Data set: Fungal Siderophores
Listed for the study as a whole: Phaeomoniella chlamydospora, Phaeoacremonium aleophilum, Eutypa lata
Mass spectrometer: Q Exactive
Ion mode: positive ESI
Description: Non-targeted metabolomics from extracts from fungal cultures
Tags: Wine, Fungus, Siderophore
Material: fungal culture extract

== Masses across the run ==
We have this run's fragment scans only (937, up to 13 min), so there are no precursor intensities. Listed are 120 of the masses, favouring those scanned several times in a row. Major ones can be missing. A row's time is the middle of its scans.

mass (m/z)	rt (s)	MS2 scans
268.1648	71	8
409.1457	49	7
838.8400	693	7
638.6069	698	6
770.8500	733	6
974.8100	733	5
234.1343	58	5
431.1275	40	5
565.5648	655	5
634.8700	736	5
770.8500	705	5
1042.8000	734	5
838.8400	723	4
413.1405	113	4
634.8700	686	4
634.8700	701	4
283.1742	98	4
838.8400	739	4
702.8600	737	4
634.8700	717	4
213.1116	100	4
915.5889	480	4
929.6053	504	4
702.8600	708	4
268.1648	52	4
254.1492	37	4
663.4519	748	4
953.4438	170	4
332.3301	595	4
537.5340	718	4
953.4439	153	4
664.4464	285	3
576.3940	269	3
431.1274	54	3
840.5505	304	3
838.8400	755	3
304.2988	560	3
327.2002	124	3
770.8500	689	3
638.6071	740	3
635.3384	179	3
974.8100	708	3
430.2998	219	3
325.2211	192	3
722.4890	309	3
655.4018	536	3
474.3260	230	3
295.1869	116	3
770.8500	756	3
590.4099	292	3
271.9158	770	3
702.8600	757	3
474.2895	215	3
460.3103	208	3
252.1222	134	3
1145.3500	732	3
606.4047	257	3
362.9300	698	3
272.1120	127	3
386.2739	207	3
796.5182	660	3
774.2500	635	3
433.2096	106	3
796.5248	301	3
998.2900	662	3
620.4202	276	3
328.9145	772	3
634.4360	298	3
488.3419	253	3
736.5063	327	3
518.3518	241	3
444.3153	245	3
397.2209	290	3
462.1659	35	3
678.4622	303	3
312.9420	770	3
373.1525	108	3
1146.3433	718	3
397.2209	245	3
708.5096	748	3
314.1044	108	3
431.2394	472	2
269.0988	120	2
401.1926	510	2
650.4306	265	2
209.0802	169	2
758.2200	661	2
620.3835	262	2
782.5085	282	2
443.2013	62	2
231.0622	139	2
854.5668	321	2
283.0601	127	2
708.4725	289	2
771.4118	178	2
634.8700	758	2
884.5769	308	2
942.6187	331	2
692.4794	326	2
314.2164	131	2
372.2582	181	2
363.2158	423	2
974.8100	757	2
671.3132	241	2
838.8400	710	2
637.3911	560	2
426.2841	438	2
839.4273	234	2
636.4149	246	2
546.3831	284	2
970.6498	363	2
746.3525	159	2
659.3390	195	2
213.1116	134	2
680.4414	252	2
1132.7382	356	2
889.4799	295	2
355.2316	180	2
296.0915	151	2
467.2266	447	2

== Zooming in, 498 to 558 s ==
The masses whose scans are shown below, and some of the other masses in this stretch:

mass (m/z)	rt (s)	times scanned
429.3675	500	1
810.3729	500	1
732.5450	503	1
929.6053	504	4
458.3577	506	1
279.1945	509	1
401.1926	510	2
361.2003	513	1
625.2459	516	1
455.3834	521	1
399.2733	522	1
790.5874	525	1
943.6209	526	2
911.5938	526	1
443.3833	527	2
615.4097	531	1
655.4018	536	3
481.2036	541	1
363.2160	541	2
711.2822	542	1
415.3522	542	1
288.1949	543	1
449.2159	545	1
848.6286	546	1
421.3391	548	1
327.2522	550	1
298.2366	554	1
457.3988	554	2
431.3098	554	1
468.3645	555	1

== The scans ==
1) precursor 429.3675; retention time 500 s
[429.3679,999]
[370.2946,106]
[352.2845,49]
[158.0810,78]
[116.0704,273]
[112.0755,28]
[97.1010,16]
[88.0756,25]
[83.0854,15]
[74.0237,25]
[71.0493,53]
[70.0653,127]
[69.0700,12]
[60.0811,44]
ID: Best ion formula, uncertain: C24H49N2O4+. Class: Carboxylic acids and derivatives.
Peak formulas, by exact mass: m/z 429.3679 precursor | m/z 370.2946 C21H40NO4+ (loss of C3H9N) | m/z 352.2845 C21H38NO3+ | m/z 158.0810 C7H12NO3+ | m/z 116.0704 C5H10NO2+ | m/z 112.0755 C6H10NO+ | m/z 97.1010 C7H13+ | m/z 88.0756 C4H10NO+ | m/z 83.0854 C6H11+ | m/z 74.0237 C2H4NO2+ | m/z 71.0493 C4H7O+ | m/z 70.0653 C4H8N+ | m/z 69.0700 C5H9+ | m/z 60.0811 C3H10N+

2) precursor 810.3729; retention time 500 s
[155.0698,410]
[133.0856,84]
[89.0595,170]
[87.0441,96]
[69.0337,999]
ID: [M+NH4]+ of C36H56O19, probably CC(O)CC(=O)OC(C)CC(=O)OC(C)CC(=O)OC(C)CC(=O)OC(C)CC(=O)OC(C)CC(=O)OC(C)CC(=O)OC(C)CC(=O)OC(C)CC(=O)O. Class: Carboxylic acids and derivatives.
Structure candidates for C36H56O19 [M+NH4]+, most likely first: CC(O)CC(=O)OC(C)CC(=O)OC(C)CC(=O)OC(C)CC(=O)OC(C)CC(=O)OC(C)CC(=O)OC(C)CC(=O)OC(C)CC(=O)OC(C)CC(=O)O: 0.71 | other: 0.29
Peak formulas, by exact mass: m/z 155.0698 C8H11O3+ | m/z 133.0856 C6H13O3+ (*C(C)OC(=O)CC(C)O) | m/z 89.0595 C4H9O2+ | m/z 87.0441 C4H7O2+ | m/z 69.0337 C4H5O+

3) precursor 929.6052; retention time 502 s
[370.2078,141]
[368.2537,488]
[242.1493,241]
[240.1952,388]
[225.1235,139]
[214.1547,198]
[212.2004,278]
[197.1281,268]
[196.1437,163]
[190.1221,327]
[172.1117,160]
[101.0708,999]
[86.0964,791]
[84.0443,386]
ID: Low-mass fragments fit 172.1117 C12H14N+, 101.0708 C4H9N2O+, 86.0964 C5H12N+, 84.0443 C4H6NO+.

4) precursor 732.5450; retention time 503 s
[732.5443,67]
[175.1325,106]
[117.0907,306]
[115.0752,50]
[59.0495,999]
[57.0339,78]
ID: [M+NH4]+ of C36H74O13: PPG (12), CC(O)COC(C)COC(C)COC(C)COC(C)COC(C)COC(C)COC(C)COC(C)COC(C)COC(C)COC(C)CO. Class: Organooxygen compounds.
Structure candidates for C36H74O13 [M+NH4]+, most likely first: PPG (12), CC(O)COC(C)COC(C)COC(C)COC(C)COC(C)COC(C)COC(C)COC(C)COC(C)COC(C)COC(C)CO: 0.95 | other: 0.05
Peak formulas, by exact mass: m/z 732.5443 precursor | m/z 175.1325 C9H19O3+ | m/z 117.0907 C6H13O2+ | m/z 115.0752 C6H11O2+ | m/z 59.0495 C3H7O+ | m/z 57.0339 C3H5O+

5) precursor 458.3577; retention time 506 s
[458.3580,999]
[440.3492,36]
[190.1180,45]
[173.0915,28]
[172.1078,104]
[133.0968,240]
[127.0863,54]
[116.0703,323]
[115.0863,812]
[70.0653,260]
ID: Likely formula C24H47N3O5 ([M+H]+, ion C24H48N3O5+). Class: Carboxylic acids and derivatives.
Structure candidates for C24H47N3O5 [M+H]+, most likely first: CCCCCCCCCCCCCCC(O)CC(=O)NCC(=O)NC(CCCN)C(=O)O (in silico): 0.22 | other: 0.78
Peak formulas, by exact mass: m/z 458.3580 precursor | m/z 190.1180 C7H16N3O3+ | m/z 172.1078 C7H14N3O2+ | m/z 133.0968 C5H13N2O2+ | m/z 127.0863 C6H11N2O+ | m/z 116.0703 C5H10NO2+ | m/z 115.0863 C5H11N2O+ | m/z 70.0653 C4H8N+

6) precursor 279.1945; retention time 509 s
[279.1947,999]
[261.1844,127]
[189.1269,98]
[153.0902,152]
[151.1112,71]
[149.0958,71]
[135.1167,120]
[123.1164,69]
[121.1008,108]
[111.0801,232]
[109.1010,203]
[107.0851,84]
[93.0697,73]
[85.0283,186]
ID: Ion formula C17H27O3+; adduct and structure open.
Peak formulas, by exact mass: m/z 279.1947 precursor | m/z 261.1844 C17H25O2+ (loss of H2O) | m/z 189.1269 C13H17O+ (loss of C4H10O2) | m/z 153.0902 C9H13O2+ (loss of C8H14O) | m/z 151.1112 C10H15O+ (loss of C7H12O2) | m/z 149.0958 C10H13O+ (loss of C7H14O2) | m/z 135.1167 C10H15+ (loss of C7H12O3) | m/z 123.1164 C9H15+ (loss of C8H12O3) | m/z 121.1008 C9H13+ (loss of C8H14O3) | m/z 111.0801 C7H11O+ (loss of C10H16O2) | m/z 109.1010 C8H13+ (loss of C9H14O3) | m/z 107.0851 C8H11+ (loss of C9H16O3) | m/z 93.0697 C7H9+ (loss of C10H18O3) | m/z 85.0283 C4H5O2+ (loss of C13H22O)

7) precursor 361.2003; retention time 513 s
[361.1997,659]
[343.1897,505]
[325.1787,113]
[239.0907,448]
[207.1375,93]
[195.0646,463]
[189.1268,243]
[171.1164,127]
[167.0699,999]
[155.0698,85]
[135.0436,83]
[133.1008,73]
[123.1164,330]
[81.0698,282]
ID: Ion formula C21H29O5+; adduct and structure open.
Peak formulas, by exact mass: m/z 361.1997 precursor | m/z 343.1897 C21H27O4+ (loss of H2O) | m/z 325.1787 C21H25O3+ (loss of 2 H2O) | m/z 239.0907 C12H15O5+ (loss of C9H14) | m/z 207.1375 C13H19O2+ (loss of C8H10O3) | m/z 195.0646 C10H11O4+ (loss of C11H18O) | m/z 189.1268 C13H17O+ (loss of C8H12O4) | m/z 171.1164 C13H15+ (loss of C8H14O5) | m/z 167.0699 C9H11O3+ (loss of C12H18O2) | m/z 155.0698 C8H11O3+ | m/z 135.0436 C8H7O2+ | m/z 133.1008 C10H13+ | m/z 123.1164 C9H15+ | m/z 81.0698 C6H9+

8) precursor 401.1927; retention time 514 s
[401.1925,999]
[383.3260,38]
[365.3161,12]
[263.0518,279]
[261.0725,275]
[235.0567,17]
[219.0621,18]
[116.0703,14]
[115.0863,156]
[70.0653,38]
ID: Ranked ion formulas (unconfirmed): C19H25N6O4+, score 0.10. Low-mass fragments fit 116.0703 C5H10NO2+, 115.0863 C5H11N2O+, 70.0653 C4H8N+.

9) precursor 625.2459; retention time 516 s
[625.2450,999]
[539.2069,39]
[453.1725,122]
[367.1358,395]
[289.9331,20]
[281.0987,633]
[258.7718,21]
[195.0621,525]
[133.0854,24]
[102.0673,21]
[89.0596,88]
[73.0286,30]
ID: [M+Na]+ of C28H42O14; best candidate, uncertain: CC1CC(=O)OC(C)CC(=O)OC(C)CC(=O)OC(C)CC(=O)OC(C)CC(=O)OC(C)CC(=O)OC(C)CC(=O)O1. Class: Carboxylic acids and derivatives.
Structure candidates for C28H42O14 [M+Na]+, most likely first: CC1CC(=O)OC(C)CC(=O)OC(C)CC(=O)OC(C)CC(=O)OC(C)CC(=O)OC(C)CC(=O)OC(C)CC(=O)O1: 0.57 | CCC1OC(=O)C(CC)OC(=O)C(CC)OC(=O)C(CC)OC(=O)C(CC)OC(=O)C(CC)OC(=O)C(CC)OC1=O: 0.06 | other: 0.37
Peak formulas, by exact mass: m/z 625.2450 precursor | m/z 453.1725 C20H30NaO10+ (loss of C8H12O4) | m/z 367.1358 C16H24NaO8+ | m/z 281.0987 C12H18NaO6+ | m/z 195.0621 C8H12NaO4+ | m/z 89.0596 C4H9O2+ | m/z 73.0286 C3H5O2+

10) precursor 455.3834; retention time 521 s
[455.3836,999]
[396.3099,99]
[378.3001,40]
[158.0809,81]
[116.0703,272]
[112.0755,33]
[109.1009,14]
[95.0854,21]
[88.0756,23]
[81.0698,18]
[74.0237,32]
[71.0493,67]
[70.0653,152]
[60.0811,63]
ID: Best ion formula, uncertain: C26H51N2O4+.
Peak formulas, by exact mass: m/z 455.3836 precursor | m/z 396.3099 C23H42NO4+ (loss of C3H9N) | m/z 378.3001 C23H40NO3+ | m/z 158.0809 C7H12NO3+ | m/z 116.0703 C5H10NO2+ | m/z 112.0755 C6H10NO+ | m/z 109.1009 C8H13+ | m/z 95.0854 C7H11+ | m/z 88.0756 C4H10NO+ | m/z 81.0698 C6H9+ | m/z 74.0237 C2H4NO2+ | m/z 71.0493 C4H7O+ | m/z 70.0653 C4H8N+ | m/z 60.0811 C3H10N+

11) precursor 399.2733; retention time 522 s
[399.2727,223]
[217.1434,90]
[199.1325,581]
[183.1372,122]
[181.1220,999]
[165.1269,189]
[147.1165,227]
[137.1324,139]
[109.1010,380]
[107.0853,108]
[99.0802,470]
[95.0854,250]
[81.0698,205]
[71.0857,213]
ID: Likely formula C22H38O6 ([M+H]+, ion C22H39O6+).
Structure candidates for C22H38O6 [M+H]+, most likely first: CCC(O)CC1CCC(C(C)C(=O)OC(CC)CC2CCC(C(C)C=O)O2)O1 (in silico): 0.14 | CC=CC1OC(=O)C(C)C(O)C(C)C(O)C(C)CC(C)C(=O)C(C)C(O)C1C: 0.13 | other: 0.73
Peak formulas, by exact mass: m/z 399.2727 precursor | m/z 217.1434 C11H21O4+ (loss of C11H18O2) | m/z 199.1325 C11H19O3+ | m/z 183.1372 C11H19O2+ | m/z 181.1220 C11H17O2+ | m/z 165.1269 C11H17O+ | m/z 147.1165 C11H15+ | m/z 137.1324 C10H17+ | m/z 109.1010 C8H13+ | m/z 107.0853 C8H11+ | m/z 99.0802 C6H11O+ | m/z 95.0854 C7H11+ | m/z 81.0698 C6H9+ | m/z 71.0857 C5H11+

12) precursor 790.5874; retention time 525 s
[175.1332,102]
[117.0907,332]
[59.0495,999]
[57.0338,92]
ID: [M+NH4]+ of C39H80O14, probably CC(O)COC(C)COC(C)COC(C)COC(C)COC(C)COC(C)COC(C)COC(C)COC(C)COC(C)COC(C)COC(C)CO. Class: Organooxygen compounds.
Structure candidates for C39H80O14 [M+NH4]+, most likely first: CC(O)COC(C)COC(C)COC(C)COC(C)COC(C)COC(C)COC(C)COC(C)COC(C)COC(C)COC(C)COC(C)CO: 0.77 | other: 0.23
Peak formulas, by exact mass: m/z 175.1332 C9H19O3+ | m/z 117.0907 C6H13O2+ | m/z 59.0495 C3H7O+ | m/z 57.0338 C3H5O+

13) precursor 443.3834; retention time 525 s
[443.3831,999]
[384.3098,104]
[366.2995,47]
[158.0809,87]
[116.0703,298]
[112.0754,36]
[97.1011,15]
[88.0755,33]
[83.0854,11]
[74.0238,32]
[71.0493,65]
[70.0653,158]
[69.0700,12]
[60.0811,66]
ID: Level 4: C25H50N2O4 | [M+H]+.
Peak formulas, by exact mass: m/z 443.3831 precursor | m/z 384.3098 C22H42NO4+ (loss of C3H9N) | m/z 366.2995 C22H40NO3+ | m/z 158.0809 C7H12NO3+ | m/z 116.0703 C5H10NO2+ | m/z 112.0754 C6H10NO+ | m/z 97.1011 C7H13+ | m/z 88.0755 C4H10NO+ | m/z 74.0238 C2H4NO2+ | m/z 71.0493 C4H7O+ | m/z 70.0653 C4H8N+ | m/z 69.0700 C5H9+ | m/z 60.0811 C3H10N+

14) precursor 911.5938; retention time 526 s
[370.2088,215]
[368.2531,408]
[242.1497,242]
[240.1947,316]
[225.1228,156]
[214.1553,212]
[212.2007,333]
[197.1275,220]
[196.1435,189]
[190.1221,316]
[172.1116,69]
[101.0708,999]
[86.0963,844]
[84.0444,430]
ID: Low-mass fragments fit 172.1116 C12H14N+, 101.0708 C4H9N2O+, 86.0963 C5H12N+, 84.0444 C4H6NO+.

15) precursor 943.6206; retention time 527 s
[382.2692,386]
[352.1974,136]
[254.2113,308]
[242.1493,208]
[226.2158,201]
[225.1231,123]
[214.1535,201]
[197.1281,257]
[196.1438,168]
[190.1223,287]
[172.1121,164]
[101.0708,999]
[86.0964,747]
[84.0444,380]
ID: Low-mass fragments fit 172.1121 C12H14N+, 101.0708 C4H9N2O+, 86.0964 C5H12N+, 84.0444 C4H6NO+.

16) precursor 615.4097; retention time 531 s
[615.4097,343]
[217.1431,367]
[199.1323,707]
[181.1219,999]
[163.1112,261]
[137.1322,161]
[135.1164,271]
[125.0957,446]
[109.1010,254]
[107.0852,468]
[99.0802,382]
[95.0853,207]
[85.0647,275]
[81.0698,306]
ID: Ranked ion formulas (unconfirmed): C33H59O10+, score 0.47. Low-mass fragments fit 163.1112 C11H15O+, 137.1322 C10H17+, 135.1164 C10H15+, 125.0957 C8H13O+, 109.1010 C8H13+, 107.0852 C8H11+, 99.0802 C6H11O+, 95.0853 C7H11+, 85.0647 C5H9O+, 81.0698 C6H9+.

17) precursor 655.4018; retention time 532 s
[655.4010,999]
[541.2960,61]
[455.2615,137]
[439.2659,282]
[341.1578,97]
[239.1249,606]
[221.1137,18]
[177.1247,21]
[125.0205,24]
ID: Ranked ion formulas (unconfirmed): C33H60NaO11+, score 0.40.

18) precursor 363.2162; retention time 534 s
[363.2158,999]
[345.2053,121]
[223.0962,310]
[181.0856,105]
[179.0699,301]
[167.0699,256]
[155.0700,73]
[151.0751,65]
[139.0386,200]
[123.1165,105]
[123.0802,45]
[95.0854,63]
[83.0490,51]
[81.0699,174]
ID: Ion formula C21H31O5+; adduct and structure open.
Peak formulas, by exact mass: m/z 363.2158 precursor | m/z 345.2053 C21H29O4+ (loss of H2O) | m/z 223.0962 C12H15O4+ (loss of C9H16O) | m/z 181.0856 C10H13O3+ (loss of C11H18O2) | m/z 179.0699 C10H11O3+ (loss of C11H20O2) | m/z 167.0699 C9H11O3+ (loss of C12H20O2) | m/z 155.0700 C8H11O3+ | m/z 151.0751 C9H11O2+ | m/z 139.0386 C7H7O3+ | m/z 123.1165 C9H15+ | m/z 123.0802 C8H11O+ | m/z 95.0854 C7H11+ | m/z 83.0490 C5H7O+ | m/z 81.0699 C6H9+

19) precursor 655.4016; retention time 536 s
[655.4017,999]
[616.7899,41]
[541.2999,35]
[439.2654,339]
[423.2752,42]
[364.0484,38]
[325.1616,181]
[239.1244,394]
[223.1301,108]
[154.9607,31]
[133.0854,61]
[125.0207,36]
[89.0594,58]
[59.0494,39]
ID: Low-mass fragments fit 133.0854 C6H13O3+, 89.0594 C4H9O2+, 59.0494 C3H7O+.

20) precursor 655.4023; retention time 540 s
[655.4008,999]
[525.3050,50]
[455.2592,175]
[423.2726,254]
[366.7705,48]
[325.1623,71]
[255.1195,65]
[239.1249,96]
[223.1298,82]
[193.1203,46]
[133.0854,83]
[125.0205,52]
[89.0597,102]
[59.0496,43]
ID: Low-mass fragments fit 133.0854 C6H13O3+, 89.0597 C4H9O2+.

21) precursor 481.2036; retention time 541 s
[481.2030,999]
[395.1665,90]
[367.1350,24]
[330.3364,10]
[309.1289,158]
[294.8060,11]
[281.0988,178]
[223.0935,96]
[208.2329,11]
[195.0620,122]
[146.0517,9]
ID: Not annotated.

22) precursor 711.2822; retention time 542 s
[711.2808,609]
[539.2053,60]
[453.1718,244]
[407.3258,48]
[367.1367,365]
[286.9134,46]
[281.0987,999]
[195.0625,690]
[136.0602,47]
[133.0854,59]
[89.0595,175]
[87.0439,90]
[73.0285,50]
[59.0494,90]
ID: Likely formula C32H48O16 ([M+Na]+, ion C32H48NaO16+).
Structure candidates for C32H48O16 [M+Na]+, most likely first: CC1CC(=O)OC(C)CC(=O)OC(C)CC(=O)OC(C)CC(=O)OC(C)CC(=O)OC(C)CC(=O)OC(C)CC(=O)OC(C)CC(=O)O1: 0.45 | CCC1OC(=O)C(CC)OC(=O)C(CC)OC(=O)C(CC)OC(=O)C(CC)OC(=O)C(CC)OC(=O)C(CC)OC(=O)C(CC)OC1=O: 0.08 | other: 0.47
Peak formulas, by exact mass: m/z 711.2808 precursor | m/z 453.1718 C20H30NaO10+ | m/z 367.1367 C18H23O8+ | m/z 281.0987 C12H18NaO6+ | m/z 195.0625 C8H12NaO4+ | m/z 133.0854 C6H13O3+ | m/z 89.0595 C4H9O2+ | m/z 87.0439 C4H7O2+ | m/z 73.0285 C3H5O2+ | m/z 59.0494 C3H7O+

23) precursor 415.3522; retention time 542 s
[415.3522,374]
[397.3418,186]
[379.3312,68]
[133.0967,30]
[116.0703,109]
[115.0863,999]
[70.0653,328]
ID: Likely formula C23H46N2O4 ([M+H]+, ion C23H47N2O4+).
Structure candidates for C23H46N2O4 [M+H]+, most likely first: 3-hydroxyoctadecanoyl ornithine, CCCCCCCCCCCCCCCC(O)CC(=O)NC(CCCN)C(=O)O: 0.20 | other: 0.80
Peak formulas, by exact mass: m/z 415.3522 precursor | m/z 397.3418 C23H45N2O3+ (loss of H2O) | m/z 379.3312 C23H43N2O2+ (loss of 2 H2O) | m/z 116.0703 C5H10NO2+ | m/z 115.0863 C5H11N2O+ | m/z 70.0653 C4H8N+

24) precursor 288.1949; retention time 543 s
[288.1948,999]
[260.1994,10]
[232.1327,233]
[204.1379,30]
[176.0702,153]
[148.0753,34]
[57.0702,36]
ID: Ion formula C18H26NO2+; adduct and structure open.
Peak formulas, by exact mass: m/z 288.1948 precursor | m/z 260.1994 C17H26NO+ (loss of CO) | m/z 232.1327 C14H18NO2+ (loss of C4H8) | m/z 204.1379 C13H18NO+ (loss of C5H8O) | m/z 176.0702 C10H10NO2+ (loss of C8H16) | m/z 148.0753 C9H10NO+ (loss of C9H16O) | m/z 57.0702 C4H9+

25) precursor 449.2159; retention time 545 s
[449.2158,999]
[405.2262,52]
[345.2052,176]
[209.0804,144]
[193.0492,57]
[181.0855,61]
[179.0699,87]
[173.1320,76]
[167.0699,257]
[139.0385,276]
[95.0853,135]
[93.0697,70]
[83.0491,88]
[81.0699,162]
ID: Likely formula C24H32O8 ([M+H]+, ion C24H33O8+).
Peak formulas, by exact mass: m/z 449.2158 precursor | m/z 405.2262 C23H33O6+ (loss of CO2) | m/z 345.2052 C21H29O4+ (loss of C3H4O4) | m/z 209.0804 C11H13O4+ | m/z 193.0492 C10H9O4+ | m/z 181.0855 C10H13O3+ | m/z 179.0699 C10H11O3+ | m/z 173.1320 C13H17+ | m/z 167.0699 C9H11O3+ | m/z 139.0385 C7H7O3+ | m/z 95.0853 C7H11+ | m/z 93.0697 C7H9+ | m/z 83.0491 C5H7O+ | m/z 81.0699 C6H9+

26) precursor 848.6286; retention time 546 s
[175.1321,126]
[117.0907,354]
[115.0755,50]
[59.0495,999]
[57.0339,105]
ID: [M+NH4]+ of C42H86O15, probably CC(O)COC(C)COC(C)COC(C)COC(C)COC(C)COC(C)COC(C)COC(C)COC(C)COC(C)COC(C)COC(C)COC(C)CO. Class: Organooxygen compounds.
Structure candidates for C42H86O15 [M+NH4]+, most likely first: CC(O)COC(C)COC(C)COC(C)COC(C)COC(C)COC(C)COC(C)COC(C)COC(C)COC(C)COC(C)COC(C)COC(C)CO: 0.80 | other: 0.20
Peak formulas, by exact mass: m/z 175.1321 C9H19O3+ | m/z 117.0907 C6H13O2+ | m/z 115.0755 C6H11O2+ | m/z 59.0495 C3H7O+ | m/z 57.0339 C3H5O+

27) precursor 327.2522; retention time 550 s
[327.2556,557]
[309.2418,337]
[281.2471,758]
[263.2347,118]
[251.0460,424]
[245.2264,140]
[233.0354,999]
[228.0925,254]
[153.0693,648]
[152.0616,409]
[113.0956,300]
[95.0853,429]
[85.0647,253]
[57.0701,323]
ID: Best ion formula, uncertain: C19H35O4+. This spectrum alone may not be enough to confirm it.

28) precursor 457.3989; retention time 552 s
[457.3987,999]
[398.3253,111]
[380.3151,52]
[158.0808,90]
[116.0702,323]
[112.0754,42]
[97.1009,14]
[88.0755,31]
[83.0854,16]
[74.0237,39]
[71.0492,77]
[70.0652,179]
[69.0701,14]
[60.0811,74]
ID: Ranked ion formulas (unconfirmed): C26H53N2O4+, score 0.70. The first would be C26H52N2O4 as [M+H]+. Assuming C26H53N2O4+: assigned product ions: 398.3253 C23H44NO4+, 380.3151 C23H42NO3+, 158.0808 C7H12NO3+, 116.0702 C5H10NO2+, 112.0754 C6H10NO+, 97.1009 C7H13+, 88.0755 C4H10NO+, 83.0854 C6H11+, 74.0237 C2H4NO2+, 71.0492 C4H7O+, 70.0652 C4H8N+, 69.0701 C5H9+, 60.0811 C3H10N+. Precursor loses C3H9N to 398.3253.

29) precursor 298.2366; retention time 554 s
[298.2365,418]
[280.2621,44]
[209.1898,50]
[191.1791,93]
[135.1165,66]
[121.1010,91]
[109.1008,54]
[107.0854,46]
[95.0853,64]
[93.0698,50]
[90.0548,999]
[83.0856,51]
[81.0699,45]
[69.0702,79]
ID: Tentatively the lipid FA 14:1 amide of alanine (C17H31NO3, [M+H]+).
Peak formulas, by exact mass: m/z 298.2365 precursor | m/z 209.1898 C14H25O+ (loss of C3H7NO2) | m/z 191.1791 C14H23+ (loss of C3H9NO3) | m/z 135.1165 C10H15+ (loss of C7H17NO3) | m/z 121.1010 C9H13+ (loss of C8H19NO3) | m/z 109.1008 C8H13+ (loss of C9H19NO3) | m/z 107.0854 C8H11+ (loss of C9H21NO3) | m/z 95.0853 C7H11+ | m/z 93.0698 C7H9+ | m/z 90.0548 C3H8NO2+ | m/z 83.0856 C6H11+ | m/z 81.0699 C6H9+ | m/z 69.0702 C5H9+

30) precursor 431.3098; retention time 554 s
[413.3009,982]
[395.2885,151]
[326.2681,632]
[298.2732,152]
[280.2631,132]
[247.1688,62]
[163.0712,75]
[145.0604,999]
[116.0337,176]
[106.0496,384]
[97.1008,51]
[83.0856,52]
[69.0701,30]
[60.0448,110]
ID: Likely formula C22H42N2O6 ([M+H]+, ion C22H43N2O6+). Class: Carboxylic acids and derivatives.
Peak formulas, by exact mass: m/z 413.3009 C22H41N2O5+ (loss of H2O) | m/z 395.2885 C22H39N2O4+ (loss of 2 H2O) | m/z 326.2681 C19H36NO3+ (loss of C3H7NO3) | m/z 298.2732 C18H36NO2+ (loss of C4H7NO4) | m/z 280.2631 C18H34NO+ (loss of C4H9NO5) | m/z 163.0712 C5H11N2O4+ | m/z 145.0604 C5H9N2O3+ | m/z 116.0337 C4H6NO3+ | m/z 106.0496 C3H8NO3+ | m/z 97.1008 C7H13+ | m/z 83.0856 C6H11+ | m/z 60.0448 C2H6NO+

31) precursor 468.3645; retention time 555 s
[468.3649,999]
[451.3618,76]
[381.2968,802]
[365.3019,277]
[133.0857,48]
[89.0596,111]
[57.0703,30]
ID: Ranked ion formulas (unconfirmed): C25H51NNaO5+, score 0.11. Low-mass fragments fit 133.0857 C6H13O3+, 89.0596 C4H9O2+.

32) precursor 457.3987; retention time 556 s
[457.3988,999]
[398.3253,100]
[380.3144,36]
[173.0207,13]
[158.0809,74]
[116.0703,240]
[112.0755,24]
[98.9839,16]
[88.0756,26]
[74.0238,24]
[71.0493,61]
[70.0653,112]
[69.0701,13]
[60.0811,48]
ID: Ranked ion formulas (unconfirmed): C26H53N2O4+, score 0.80. The first would be C26H52N2O4 as [M+H]+. Assuming C26H53N2O4+: peaks explained: 398.3253 C23H44NO4+, 380.3144 C23H42NO3+, 158.0809 C7H12NO3+, 116.0703 C5H10NO2+, 112.0755 C6H10NO+, 88.0756 C4H10NO+, 74.0238 C2H4NO2+, 71.0493 C4H7O+, 70.0653 C4H8N+, 69.0701 C5H9+, 60.0811 C3H10N+. Precursor loses C3H9N to 398.3253.

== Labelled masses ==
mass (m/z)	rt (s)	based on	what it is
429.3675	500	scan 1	tentatively C24H49N2O4+
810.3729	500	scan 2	likely CC(O)CC(=O)OC(C)CC(=O)OC(C)CC(=O)OC(C)CC(=O)OC(C)CC(=O)OC(C)CC(=O)OC(C)CC(=O)OC(C)CC(=O)OC(C)CC(=O)O, C36H56O19 [M+NH4]+, usually a lab contaminant
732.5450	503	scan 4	PPG (12), C36H74O13 [M+NH4]+, usually a lab contaminant
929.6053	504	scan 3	unknown
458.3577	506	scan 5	probably C24H47N3O5 [M+H]+
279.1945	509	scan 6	C17H27O3+
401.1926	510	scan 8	unknown
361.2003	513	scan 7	C21H29O5+
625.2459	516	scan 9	tentatively CC1CC(=O)OC(C)CC(=O)OC(C)CC(=O)OC(C)CC(=O)OC(C)CC(=O)OC(C)CC(=O)OC(C)CC(=O)O1, C28H42O14 [M+Na]+, usually a lab contaminant
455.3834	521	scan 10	tentatively C26H51N2O4+
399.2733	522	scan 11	probably C22H38O6 [M+H]+
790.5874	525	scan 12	likely CC(O)COC(C)COC(C)COC(C)COC(C)COC(C)COC(C)COC(C)COC(C)COC(C)COC(C)COC(C)COC(C)CO, C39H80O14 [M+NH4]+, usually a lab contaminant
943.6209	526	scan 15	unknown
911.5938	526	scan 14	unknown
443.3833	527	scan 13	probably C25H50N2O4 [M+H]+
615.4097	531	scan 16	unknown
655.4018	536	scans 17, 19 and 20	unknown
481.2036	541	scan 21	unknown
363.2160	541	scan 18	C21H31O5+
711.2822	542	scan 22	probably C32H48O16 [M+Na]+
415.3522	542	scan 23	probably C23H46N2O4 [M+H]+
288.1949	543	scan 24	C18H26NO2+
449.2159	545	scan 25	probably C24H32O8 [M+H]+
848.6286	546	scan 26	likely CC(O)COC(C)COC(C)COC(C)COC(C)COC(C)COC(C)COC(C)COC(C)COC(C)COC(C)COC(C)COC(C)COC(C)CO, C42H86O15 [M+NH4]+, usually a lab contaminant
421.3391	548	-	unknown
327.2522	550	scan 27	tentatively C19H35O4+
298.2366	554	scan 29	tentatively FA 14:1 amide of alanine, C17H31NO3 [M+H]+
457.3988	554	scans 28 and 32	unknown
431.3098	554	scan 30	probably C22H42N2O6 [M+H]+
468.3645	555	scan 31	unknown